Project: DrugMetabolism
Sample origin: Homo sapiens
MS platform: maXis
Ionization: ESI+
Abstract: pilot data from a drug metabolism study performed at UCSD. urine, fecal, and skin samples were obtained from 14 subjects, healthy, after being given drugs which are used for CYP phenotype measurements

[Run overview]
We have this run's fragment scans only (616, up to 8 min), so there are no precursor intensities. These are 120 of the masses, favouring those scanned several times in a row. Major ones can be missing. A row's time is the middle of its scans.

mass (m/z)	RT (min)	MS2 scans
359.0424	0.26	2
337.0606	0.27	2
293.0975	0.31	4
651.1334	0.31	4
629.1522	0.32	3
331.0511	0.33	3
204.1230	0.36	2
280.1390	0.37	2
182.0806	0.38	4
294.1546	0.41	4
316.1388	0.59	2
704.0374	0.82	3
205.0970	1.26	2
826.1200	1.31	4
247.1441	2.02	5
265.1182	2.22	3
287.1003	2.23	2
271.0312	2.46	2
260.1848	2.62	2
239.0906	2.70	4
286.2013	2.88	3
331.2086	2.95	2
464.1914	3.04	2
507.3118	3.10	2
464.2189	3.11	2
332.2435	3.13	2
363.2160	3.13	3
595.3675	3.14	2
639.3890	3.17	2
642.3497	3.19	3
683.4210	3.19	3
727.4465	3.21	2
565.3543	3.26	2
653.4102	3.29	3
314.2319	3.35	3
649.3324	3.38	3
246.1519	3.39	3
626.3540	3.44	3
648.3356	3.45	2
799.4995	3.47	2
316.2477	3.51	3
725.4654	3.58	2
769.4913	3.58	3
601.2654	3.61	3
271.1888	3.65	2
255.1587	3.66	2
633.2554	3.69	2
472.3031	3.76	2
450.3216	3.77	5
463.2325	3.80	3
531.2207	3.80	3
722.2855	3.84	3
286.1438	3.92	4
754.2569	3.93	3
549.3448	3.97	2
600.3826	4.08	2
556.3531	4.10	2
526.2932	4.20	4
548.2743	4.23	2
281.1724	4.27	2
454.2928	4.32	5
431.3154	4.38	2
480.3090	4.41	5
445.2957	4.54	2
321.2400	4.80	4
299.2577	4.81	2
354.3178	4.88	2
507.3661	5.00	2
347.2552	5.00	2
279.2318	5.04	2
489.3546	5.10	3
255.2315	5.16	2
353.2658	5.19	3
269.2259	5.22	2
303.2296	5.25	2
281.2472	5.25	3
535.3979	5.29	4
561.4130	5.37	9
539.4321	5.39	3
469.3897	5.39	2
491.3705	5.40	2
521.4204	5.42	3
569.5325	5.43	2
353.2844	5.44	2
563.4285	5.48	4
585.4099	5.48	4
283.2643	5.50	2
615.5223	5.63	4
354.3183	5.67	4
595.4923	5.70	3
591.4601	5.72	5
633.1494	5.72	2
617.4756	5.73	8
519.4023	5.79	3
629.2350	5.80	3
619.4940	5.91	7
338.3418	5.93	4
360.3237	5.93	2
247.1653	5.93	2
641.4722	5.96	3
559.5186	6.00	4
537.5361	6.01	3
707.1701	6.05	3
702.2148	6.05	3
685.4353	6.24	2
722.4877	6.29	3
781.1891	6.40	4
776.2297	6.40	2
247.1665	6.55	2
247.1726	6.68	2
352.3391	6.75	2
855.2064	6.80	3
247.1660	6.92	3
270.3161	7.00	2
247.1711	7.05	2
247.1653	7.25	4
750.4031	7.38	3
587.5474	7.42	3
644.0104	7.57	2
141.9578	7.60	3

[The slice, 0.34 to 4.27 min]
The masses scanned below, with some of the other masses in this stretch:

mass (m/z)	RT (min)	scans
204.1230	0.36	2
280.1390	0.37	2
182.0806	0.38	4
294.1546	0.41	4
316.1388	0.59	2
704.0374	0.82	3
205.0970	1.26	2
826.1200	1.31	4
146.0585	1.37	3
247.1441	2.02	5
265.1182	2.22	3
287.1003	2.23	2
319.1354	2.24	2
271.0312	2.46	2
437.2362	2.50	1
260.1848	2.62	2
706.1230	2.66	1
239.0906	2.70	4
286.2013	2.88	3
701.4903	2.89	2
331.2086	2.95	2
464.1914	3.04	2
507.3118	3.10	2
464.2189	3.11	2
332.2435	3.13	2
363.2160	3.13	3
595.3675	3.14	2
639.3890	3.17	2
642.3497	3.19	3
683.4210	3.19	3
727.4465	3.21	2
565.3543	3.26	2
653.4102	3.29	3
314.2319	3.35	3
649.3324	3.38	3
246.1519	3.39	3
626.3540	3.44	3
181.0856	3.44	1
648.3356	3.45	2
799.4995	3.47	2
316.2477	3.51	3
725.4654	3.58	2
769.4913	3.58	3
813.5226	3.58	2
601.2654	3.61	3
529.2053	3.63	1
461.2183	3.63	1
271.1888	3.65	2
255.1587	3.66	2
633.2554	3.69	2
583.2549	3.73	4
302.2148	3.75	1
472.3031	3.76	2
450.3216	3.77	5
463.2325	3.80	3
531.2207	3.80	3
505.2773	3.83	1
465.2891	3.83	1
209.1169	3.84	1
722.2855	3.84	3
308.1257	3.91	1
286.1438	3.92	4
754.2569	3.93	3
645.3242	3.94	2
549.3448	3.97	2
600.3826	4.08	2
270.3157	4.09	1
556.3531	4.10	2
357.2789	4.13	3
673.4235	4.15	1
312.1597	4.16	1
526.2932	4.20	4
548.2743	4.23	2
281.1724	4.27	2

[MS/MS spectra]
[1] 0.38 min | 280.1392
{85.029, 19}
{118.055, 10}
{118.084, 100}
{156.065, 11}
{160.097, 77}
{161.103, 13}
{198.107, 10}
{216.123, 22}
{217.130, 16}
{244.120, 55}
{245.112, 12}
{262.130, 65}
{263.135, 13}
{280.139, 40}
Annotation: C11H22NO7+; most likely C11H21NO7 as [M+H]+. No structure assigned. Estimated probability 0.94. Likely class: Carboxylic acids and derivatives.
Annotated peaks:
- 280.139: C11H22NO7+ precursor
- 262.130: C11H20NO6+ loss of H2O
- 244.120: C11H18NO5+ loss of 2 H2O
- 216.123: C10H18NO4+ loss of CH2O2 + H2O
- 160.097: C7H14NO3+ loss of C4H8O4
- 118.084: C5H12NO2+ loss of C6H10O5
- 85.029: C4H5O2+ loss of C7H17NO5
Candidates for C11H21NO7 [M+H]+, with the chance of each:
- 0.18 CC(C)C(NC(C=O)C(O)C(O)C(O)CO)C(=O)O
- 0.17 CC(C)C(NC1OC(CO)C(O)C(O)C1O)C(=O)O
- 0.04 N-(1-deoxy-fructopyranos-1-yl)-valine betaine, CC(C)C(NCC1(O)OCC(O)C(O)C1O)C(=O)O
- 0.03 N-(1-Deoxy-1-fructosyl)valine, CC(C)C(NCC1(O)OC(CO)C(O)C1O)C(=O)O
- 0.58 something else

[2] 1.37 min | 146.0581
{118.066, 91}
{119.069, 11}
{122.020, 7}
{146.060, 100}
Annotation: Composition C9H8NO+; not identified further. Estimated probability 1.00.
Annotated peaks:
- 146.060: C9H8NO+ precursor
- 118.066: C8H8N+ loss of CO

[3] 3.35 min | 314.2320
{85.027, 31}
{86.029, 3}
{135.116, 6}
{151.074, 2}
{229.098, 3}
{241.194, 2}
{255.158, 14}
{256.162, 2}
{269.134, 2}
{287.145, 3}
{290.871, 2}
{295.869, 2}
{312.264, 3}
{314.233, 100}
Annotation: Composition C17H32NO4+; not identified further. Estimated probability 0.95. Likely class: Fatty Acyls.
Annotated peaks:
- 314.233: C17H32NO4+ precursor
- 255.158: C14H23O4+ loss of C3H9N
- 151.074: C9H11O2+
- 135.116: C10H15+ loss of C7H17NO4
- 85.027: C4H5O2+

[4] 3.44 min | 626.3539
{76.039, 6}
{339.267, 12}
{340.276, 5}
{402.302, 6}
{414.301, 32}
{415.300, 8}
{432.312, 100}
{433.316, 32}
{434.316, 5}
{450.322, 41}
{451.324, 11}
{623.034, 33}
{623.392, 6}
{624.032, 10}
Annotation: C32H52NO11+; most likely C32H51NO11 as [M+H]+. No structure assigned. Estimated probability 0.98. Likely class: Steroids and steroid derivatives.
Annotated peaks:
- 450.322: C26H44NO5+ loss of C6H8O6
- 432.312: C26H42NO4+ loss of C6H10O7
- 414.301: C26H40NO3+
- 402.302: C25H40NO3+
- 339.267: C24H35O+
- 76.039: C2H6NO2+
Candidates for C32H51NO11 [M+H]+, with the chance of each:
- 0.24 Glycochenodeoxycholic acid 3-glucuronide, CC(CCC(=O)NCC(=O)O)C1CCC2C3C(O)CC4CC(OC5OC(C(=O)O)C(O)C(O)C5O)CCC4(C)C3CCC12C
- 0.05 CC(CCC(=O)NCC(=O)O)C1CCC2C3CCC4CC(OC5OC(C(=O)O)C(O)C(O)C5O)CCC4(C)C3CC(O)C12C (in silico)
- 0.71 something else

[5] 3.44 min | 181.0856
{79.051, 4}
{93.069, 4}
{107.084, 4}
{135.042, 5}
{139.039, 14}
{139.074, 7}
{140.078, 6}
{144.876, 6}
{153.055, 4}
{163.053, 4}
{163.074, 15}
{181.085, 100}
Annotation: C10H13O3+; most likely C10H12O3 as [M+H]+. No structure assigned. Estimated probability 0.92.
Annotated peaks:
- 181.085: C10H13O3+ precursor
- 163.074: C10H11O2+ loss of H2O
- 153.055: C8H9O3+ loss of C2H4
- 139.074: C8H11O2+ loss of C2H2O
- 139.039: C7H7O3+ loss of C3H6
- 107.084: C8H11+ loss of C2H2O3
- 93.069: C7H9+ loss of C3H4O3
Candidates for C10H12O3 [M+H]+, with the chance of each:
- 0.10 2-methyl-3,6,7,8-tetrahydro-2H-chromene-4,5-dione, CC1CC(=O)C2=C(CCCC2=O)O1
- 0.04 C=C1C(=O)CC2OC(=O)C1C2(C)C
- 0.86 something else

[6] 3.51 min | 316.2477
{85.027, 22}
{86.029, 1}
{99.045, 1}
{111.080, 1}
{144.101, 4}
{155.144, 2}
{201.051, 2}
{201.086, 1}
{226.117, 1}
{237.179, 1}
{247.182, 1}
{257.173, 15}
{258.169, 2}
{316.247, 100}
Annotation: acylcarnitine; CAR 10:0; C17H33NO4; [M+H]+.
Annotated peaks:
- 316.247: C17H34NO4+ precursor
- 258.169: C13H24NO4+ loss of C4H10
- 257.173: C14H25O4+ loss of C3H9N
- 155.144: C10H19O+ loss of C7H15NO3
- 144.101: C7H14NO2+ loss of C10H20O2
- 111.080: C7H11O+
- 99.045: C5H7O2+
- 85.027: C4H5O2+

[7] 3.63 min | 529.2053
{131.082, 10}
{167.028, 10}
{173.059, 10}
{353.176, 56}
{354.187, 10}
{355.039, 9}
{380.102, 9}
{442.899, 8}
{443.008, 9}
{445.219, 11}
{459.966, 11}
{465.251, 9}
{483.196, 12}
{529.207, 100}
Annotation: Composition C26H34NaO10+; not identified further. This scan alone may not settle the call. Estimated probability 0.94.
Annotated peaks:
- 529.207: C26H34NaO10+ precursor
- 483.196: C25H32NaO8+ loss of CH2O2
- 355.039: C16H12NaO8+ loss of C10H22O2
- 353.176: C22H25O4+ loss of C4H9NaO6

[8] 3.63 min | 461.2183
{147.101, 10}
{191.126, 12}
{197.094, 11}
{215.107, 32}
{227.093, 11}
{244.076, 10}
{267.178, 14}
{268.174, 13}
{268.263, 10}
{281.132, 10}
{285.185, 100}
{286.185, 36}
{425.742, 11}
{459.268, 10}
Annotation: Composition C25H33O8+; not identified further. This scan alone may not settle the call. Estimated probability 0.93.
Annotated peaks:
- 285.185: C19H25O2+ loss of C6H8O6
- 281.132: C22H17+
- 227.093: C11H15O5+
- 215.107: C14H15O2+
- 197.094: C14H13O+
- 191.126: C9H19O4+
- 147.101: C7H15O3+

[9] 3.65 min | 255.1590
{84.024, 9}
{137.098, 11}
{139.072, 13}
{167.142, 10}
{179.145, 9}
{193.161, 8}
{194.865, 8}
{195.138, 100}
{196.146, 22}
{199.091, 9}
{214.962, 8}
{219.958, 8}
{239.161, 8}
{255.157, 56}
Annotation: Ion formula probably C12H24NaO4+. This scan alone may not settle the call. Estimated probability 0.86.
Annotated peaks:
- 255.157: C12H24NaO4+ precursor
- 199.091: C8H16NaO4+ loss of C4H8
- 195.138: C12H19O2+
- 167.142: C11H19O+
- 139.072: C6H12NaO2+ loss of C6H12O2

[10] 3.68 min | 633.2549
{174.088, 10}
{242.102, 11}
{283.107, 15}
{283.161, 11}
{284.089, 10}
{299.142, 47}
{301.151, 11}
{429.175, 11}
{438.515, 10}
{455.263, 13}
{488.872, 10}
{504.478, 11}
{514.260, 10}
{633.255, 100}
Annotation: Ranked ion formulas (unconfirmed): C33H37N4O9+ 0.11.

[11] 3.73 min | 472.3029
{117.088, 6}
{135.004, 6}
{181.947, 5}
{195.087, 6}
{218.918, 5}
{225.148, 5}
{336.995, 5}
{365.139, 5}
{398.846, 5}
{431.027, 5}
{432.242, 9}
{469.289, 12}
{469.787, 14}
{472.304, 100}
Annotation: Composition C26H43NNaO5+; not identified further. Another ion of the same compound would help confirm this.

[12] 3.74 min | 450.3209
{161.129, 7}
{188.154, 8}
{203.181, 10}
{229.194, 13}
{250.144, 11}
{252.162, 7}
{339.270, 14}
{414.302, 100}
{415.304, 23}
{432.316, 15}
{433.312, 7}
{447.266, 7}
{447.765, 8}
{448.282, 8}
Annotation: C26H44NO5+; most likely C26H43NO5 as [M+H]+. No structure assigned. Estimated probability 0.89.
Annotated peaks:
- 414.302: C26H40NO3+ loss of 2 H2O
- 339.270: C24H35O+
- 250.144: C14H20NO3+
- 229.194: C17H25+
- 203.181: C15H23+

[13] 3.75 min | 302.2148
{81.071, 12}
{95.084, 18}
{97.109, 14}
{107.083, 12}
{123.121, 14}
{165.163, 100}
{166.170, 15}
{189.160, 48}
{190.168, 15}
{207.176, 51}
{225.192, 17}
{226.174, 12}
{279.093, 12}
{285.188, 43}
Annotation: Composition C16H32NO2S+; not identified further. Estimated probability 0.97.
Annotated peaks:
- 285.188: C16H29O2S+ loss of NH3
- 207.176: C14H23O+
- 165.163: C12H21+ loss of C4H11NO2S
- 95.084: C7H11+
- 81.071: C6H9+

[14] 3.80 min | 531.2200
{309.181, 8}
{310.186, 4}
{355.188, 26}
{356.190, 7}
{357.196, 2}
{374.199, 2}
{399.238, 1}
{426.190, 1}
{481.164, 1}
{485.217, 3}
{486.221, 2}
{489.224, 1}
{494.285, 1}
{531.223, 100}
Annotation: C26H36NaO10+; most likely C26H36O10 as [M+Na]+. No structure assigned. Estimated probability 0.84.
Annotated peaks:
- 531.223: C26H36NaO10+ precursor
- 485.217: C25H34NaO8+ loss of CH2O2

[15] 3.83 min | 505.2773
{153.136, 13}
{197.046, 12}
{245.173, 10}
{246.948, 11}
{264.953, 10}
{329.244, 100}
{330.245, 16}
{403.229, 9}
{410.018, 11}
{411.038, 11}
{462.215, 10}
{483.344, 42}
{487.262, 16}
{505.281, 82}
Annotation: Composition C26H42NaO8+; not identified further. This scan alone may not settle the call.

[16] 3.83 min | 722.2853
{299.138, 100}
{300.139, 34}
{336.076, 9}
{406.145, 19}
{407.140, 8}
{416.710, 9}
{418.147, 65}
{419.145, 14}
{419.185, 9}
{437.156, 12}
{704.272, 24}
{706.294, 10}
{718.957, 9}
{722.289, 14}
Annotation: Ranked ion formulas (unconfirmed): C42H45NO8P+ 0.16. Mass differences fit H2O to 704.272.

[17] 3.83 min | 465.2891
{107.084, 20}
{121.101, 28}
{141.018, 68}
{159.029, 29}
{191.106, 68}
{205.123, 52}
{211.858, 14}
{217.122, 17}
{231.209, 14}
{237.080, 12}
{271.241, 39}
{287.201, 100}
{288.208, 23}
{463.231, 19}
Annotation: Small ions: 121.101 C9H13+.

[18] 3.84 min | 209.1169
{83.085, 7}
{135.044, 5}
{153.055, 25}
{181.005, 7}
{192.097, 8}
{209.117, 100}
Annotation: C12H17O3+; most likely C12H16O3 as [M+H]+. No structure assigned. Estimated probability 0.82.
Annotated peaks:
- 209.117: C12H17O3+ precursor
- 153.055: C8H9O3+ loss of C4H8
- 135.044: C8H7O2+ loss of C4H10O
- 83.085: C6H11+ loss of C6H6O3
Candidates for C12H16O3 [M+H]+, with the chance of each:
- 0.32 Primin, CCCCCC1=CC(=O)C=C(OC)C1=O
- 0.06 2,2,7-trimethyl-3,6,7,8-tetrahydrochromene-4,5-dione, CC1CC(=O)C2=C(C1)OC(C)(C)CC2=O
- 0.05 butyl 4-methoxybenzoate, CCCCOC(=O)c1ccc(OC)cc1
- 0.57 something else

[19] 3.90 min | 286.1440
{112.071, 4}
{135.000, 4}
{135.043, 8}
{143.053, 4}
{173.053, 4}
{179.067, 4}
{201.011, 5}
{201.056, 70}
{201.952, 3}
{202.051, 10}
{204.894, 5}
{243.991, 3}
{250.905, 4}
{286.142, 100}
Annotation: Composition C17H20NO3+; not identified further. This scan alone may not settle the call.

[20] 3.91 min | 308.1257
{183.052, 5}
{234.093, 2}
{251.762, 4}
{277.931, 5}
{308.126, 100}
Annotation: Composition C17H19NNaO3+; not identified further. Another ion of the same compound would help confirm this.

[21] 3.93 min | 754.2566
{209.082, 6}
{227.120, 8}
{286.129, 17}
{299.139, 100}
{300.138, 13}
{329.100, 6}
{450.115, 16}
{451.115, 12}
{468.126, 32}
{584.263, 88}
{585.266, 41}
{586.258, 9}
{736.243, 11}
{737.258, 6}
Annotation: Ranked ion formulas (unconfirmed): C45H41NO8P+ 0.11. Mass differences fit H2O to 736.243.

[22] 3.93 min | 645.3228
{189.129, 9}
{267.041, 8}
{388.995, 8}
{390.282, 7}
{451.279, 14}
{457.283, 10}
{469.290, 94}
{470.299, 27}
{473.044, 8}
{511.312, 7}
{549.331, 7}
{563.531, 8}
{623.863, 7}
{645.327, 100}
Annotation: Ion formula probably C33H50NaO11+. Estimated probability 0.71.
Annotated peaks:
- 645.327: C33H50NaO11+ precursor
- 469.290: C27H42NaO5+ loss of C6H8O6
- 457.283: C24H41O8+ loss of C9H9NaO3

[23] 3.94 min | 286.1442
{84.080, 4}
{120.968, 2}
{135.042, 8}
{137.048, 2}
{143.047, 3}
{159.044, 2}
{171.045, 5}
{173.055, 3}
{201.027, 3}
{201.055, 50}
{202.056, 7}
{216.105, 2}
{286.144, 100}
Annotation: Composition C17H20NO3+; not identified further. Estimated probability 0.98. Likely class: Benzodioxoles. This scan alone may not settle the call.
Annotated peaks:
- 286.144: C17H20NO3+ precursor
- 201.055: C12H9O3+ loss of C5H11N
- 143.047: C10H7O+ loss of C7H13NO2
- 135.042: C8H7O2+ loss of C9H13NO
- 84.080: C5H10N+

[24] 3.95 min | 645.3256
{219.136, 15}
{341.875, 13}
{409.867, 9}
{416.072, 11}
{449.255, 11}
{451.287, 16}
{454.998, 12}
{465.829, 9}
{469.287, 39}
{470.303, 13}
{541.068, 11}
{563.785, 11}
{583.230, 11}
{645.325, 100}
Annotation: Ion formula probably C33H50NaO11+. This scan alone may not settle the call.

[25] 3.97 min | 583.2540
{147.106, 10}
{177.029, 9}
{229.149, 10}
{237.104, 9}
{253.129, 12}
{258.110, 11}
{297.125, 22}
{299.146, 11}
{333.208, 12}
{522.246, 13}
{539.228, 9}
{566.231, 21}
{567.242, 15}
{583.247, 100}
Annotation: C33H35N4O6+; most likely C33H34N4O6 as [M+H]+. No structure assigned. This scan alone may not settle the call. Estimated probability 0.70.
Annotated peaks:
- 583.247: C33H35N4O6+ precursor
- 566.231: C33H32N3O6+ loss of NH3
- 539.228: C31H31N4O5+ loss of C2H4O
- 258.110: C15H16NO3+
- 253.129: C11H17N4O3+
- 237.104: C15H13N2O+
- 177.029: C8H5N2O3+
Candidates for C33H34N4O6 [M+H]+, with the chance of each:
- 0.12 C=Cc1c(C=C2NC(=O)C(CCC(=O)O)=C2C)[nH]c(C=c2[nH]c(=CC3=NC(=O)C(CCC(=O)O)=C3C)c(C)c2C=C)c1C
- 0.05 C=CC1=C(C)C(=O)NC1=Cc1[nH]c(C=c2[nH]c(=CC3=NC(=O)C(C)=C3C=C)c(C)c2CCC(=O)O)c(CCC(=O)O)c1C
- 0.83 something else

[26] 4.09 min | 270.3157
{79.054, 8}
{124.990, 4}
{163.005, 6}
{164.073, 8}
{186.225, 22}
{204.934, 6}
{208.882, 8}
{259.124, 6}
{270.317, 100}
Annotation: Composition C18H40N+; not identified further. This scan alone may not settle the call.

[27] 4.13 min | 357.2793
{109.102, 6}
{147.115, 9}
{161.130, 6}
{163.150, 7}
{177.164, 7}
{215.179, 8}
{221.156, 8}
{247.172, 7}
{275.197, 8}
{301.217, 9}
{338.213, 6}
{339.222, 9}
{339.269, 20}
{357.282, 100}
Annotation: Mass differences fit H2O to 339.269, C4H8 to 301.217. Small ions: 109.102 C8H13+.

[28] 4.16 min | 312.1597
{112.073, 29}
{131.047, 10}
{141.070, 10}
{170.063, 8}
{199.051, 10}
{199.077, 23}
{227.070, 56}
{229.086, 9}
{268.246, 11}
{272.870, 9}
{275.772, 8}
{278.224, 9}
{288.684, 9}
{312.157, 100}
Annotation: C19H22NO3+; most likely C19H21NO3 as [M+H]+. No structure assigned.

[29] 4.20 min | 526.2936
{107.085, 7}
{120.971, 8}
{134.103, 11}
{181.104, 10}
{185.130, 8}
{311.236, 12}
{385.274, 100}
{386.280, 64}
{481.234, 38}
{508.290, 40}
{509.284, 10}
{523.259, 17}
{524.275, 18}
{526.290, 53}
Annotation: Tentatively the lipid LPE 22:6 (C27H44NO7P, [M+H]+). Estimated probability 0.61.
Annotated peaks:
- 526.290: C27H45NO7P+ precursor
- 481.234: C25H38O7P+ loss of C2H7N
- 386.280: C21H41NO3P+ loss of C6H4O4
- 385.274: C25H37O3+ loss of C2H8NO4P
- 185.130: C14H17+
- 107.085: C8H11+

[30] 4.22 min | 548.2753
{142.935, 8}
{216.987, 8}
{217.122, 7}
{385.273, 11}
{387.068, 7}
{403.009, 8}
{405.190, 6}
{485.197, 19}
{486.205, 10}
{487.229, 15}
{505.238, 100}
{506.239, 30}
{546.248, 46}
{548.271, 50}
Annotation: Comes out with scan 29, and together they fit one molecule, C27H44NO7P, as [M+H]+ there and [M+Na]+ here. That would make the ion C27H44NNaO7P+.

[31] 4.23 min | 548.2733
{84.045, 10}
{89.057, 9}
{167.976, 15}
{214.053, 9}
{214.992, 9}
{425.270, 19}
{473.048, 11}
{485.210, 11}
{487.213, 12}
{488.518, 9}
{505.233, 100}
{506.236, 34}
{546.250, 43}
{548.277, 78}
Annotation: Elutes with scan 29, and the two masses fit one molecule, C27H44NO7P, as [M+H]+ there and [M+Na]+ here. Tentatively the lipid LPE 22:6 (C27H44NO7P, [M+Na]+). This scan alone may not settle the call. Estimated probability 0.58.
Annotated peaks:
- 548.277: C27H44NNaO7P+ precursor
- 505.233: C25H39NaO7P+ loss of C2H5N
- 84.045: C4H6NO+

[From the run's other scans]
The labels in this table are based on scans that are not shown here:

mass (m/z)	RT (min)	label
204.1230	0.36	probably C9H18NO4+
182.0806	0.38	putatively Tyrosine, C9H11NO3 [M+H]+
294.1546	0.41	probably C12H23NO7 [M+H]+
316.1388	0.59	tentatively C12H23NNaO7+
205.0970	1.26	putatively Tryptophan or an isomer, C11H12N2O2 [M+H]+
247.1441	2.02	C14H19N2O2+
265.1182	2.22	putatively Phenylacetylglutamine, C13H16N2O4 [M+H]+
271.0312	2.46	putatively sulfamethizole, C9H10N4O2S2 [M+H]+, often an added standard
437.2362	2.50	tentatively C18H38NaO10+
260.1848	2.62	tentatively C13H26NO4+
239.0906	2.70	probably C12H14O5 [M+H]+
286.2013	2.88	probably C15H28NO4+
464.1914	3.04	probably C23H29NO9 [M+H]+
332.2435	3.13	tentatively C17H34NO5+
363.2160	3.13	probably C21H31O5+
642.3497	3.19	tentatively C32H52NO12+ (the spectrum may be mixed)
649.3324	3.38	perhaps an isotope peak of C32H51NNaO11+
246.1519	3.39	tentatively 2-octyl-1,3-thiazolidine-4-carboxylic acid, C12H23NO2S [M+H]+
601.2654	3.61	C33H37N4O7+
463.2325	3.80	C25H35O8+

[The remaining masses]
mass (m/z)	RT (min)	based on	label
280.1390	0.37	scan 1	probably C11H21NO7 [M+H]+
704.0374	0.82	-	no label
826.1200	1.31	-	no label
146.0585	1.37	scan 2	C9H8NO+
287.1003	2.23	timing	probably [M+Na]+ of the molecule that gives 265.1182 (putatively Phenylacetylglutamine)
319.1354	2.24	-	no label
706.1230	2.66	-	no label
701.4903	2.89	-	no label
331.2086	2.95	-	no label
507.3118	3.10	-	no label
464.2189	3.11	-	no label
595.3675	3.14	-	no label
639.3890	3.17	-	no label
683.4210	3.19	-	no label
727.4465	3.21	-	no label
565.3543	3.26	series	likely a PEG-type polymer or detergent, in a series 44.026 Da apart in neutral mass
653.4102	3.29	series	likely a PEG-type polymer or detergent, in a series 44.026 Da apart in neutral mass
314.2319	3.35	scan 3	C17H32NO4+
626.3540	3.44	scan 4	probably C32H51NO11 [M+H]+
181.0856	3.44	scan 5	probably C10H12O3 [M+H]+
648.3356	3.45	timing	probably [M+Na]+ of the molecule that gives 626.3540 (C32H51NO11)
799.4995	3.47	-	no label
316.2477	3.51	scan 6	CAR 10:0, C17H33NO4 [M+H]+
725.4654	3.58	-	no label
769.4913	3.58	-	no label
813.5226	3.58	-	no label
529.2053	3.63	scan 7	probably C26H34NaO10+
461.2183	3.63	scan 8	probably C25H33O8+
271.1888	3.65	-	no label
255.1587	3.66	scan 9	tentatively C12H24NaO4+
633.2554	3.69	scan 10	no label
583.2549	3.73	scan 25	probably C33H34N4O6 [M+H]+
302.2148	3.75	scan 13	C16H32NO2S+
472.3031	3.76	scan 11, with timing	probably [M+Na]+ of the molecule that gives 450.3216 (C26H43NO5)
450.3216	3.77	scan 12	probably C26H43NO5 [M+H]+
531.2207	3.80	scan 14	probably C26H36O10 [M+Na]+
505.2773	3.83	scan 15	probably C26H42NaO8+
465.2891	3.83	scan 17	no label
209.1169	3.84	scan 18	probably C12H16O3 [M+H]+
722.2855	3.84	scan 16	no label
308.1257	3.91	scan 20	probably C17H19NNaO3+
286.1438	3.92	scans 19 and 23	probably C17H20NO3+
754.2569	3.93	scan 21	no label
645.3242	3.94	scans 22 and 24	tentatively C33H50NaO11+
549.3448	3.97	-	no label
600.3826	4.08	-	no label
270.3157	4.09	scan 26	probably C18H40N+
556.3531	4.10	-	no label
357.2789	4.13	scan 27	no label
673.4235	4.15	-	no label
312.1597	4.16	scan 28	probably C19H21NO3 [M+H]+
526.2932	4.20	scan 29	tentatively LPE 22:6, C27H44NO7P [M+H]+
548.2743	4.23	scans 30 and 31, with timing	probably [M+Na]+ of the molecule that gives 526.2932 (tentatively LPE 22:6)
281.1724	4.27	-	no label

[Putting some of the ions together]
- At 2.22 min, 2 masses probably come from one molecule, putatively Phenylacetylglutamine (C13H16N2O4): 265.1182 [M+H]+ and 287.1003 [M+Na]+.
- At 3.44 min, 2 masses probably come from one molecule, C32H51NO11: 626.3540 [M+H]+ and 648.3356 [M+Na]+.
- At 3.77 min, 2 masses probably come from one molecule, C26H43NO5: 450.3216 [M+H]+ and 472.3031 [M+Na]+.
- At 4.20 min, 2 masses probably come from one molecule, tentatively LPE 22:6 (C27H44NO7P): 526.2932 [M+H]+ and 548.2743 [M+Na]+.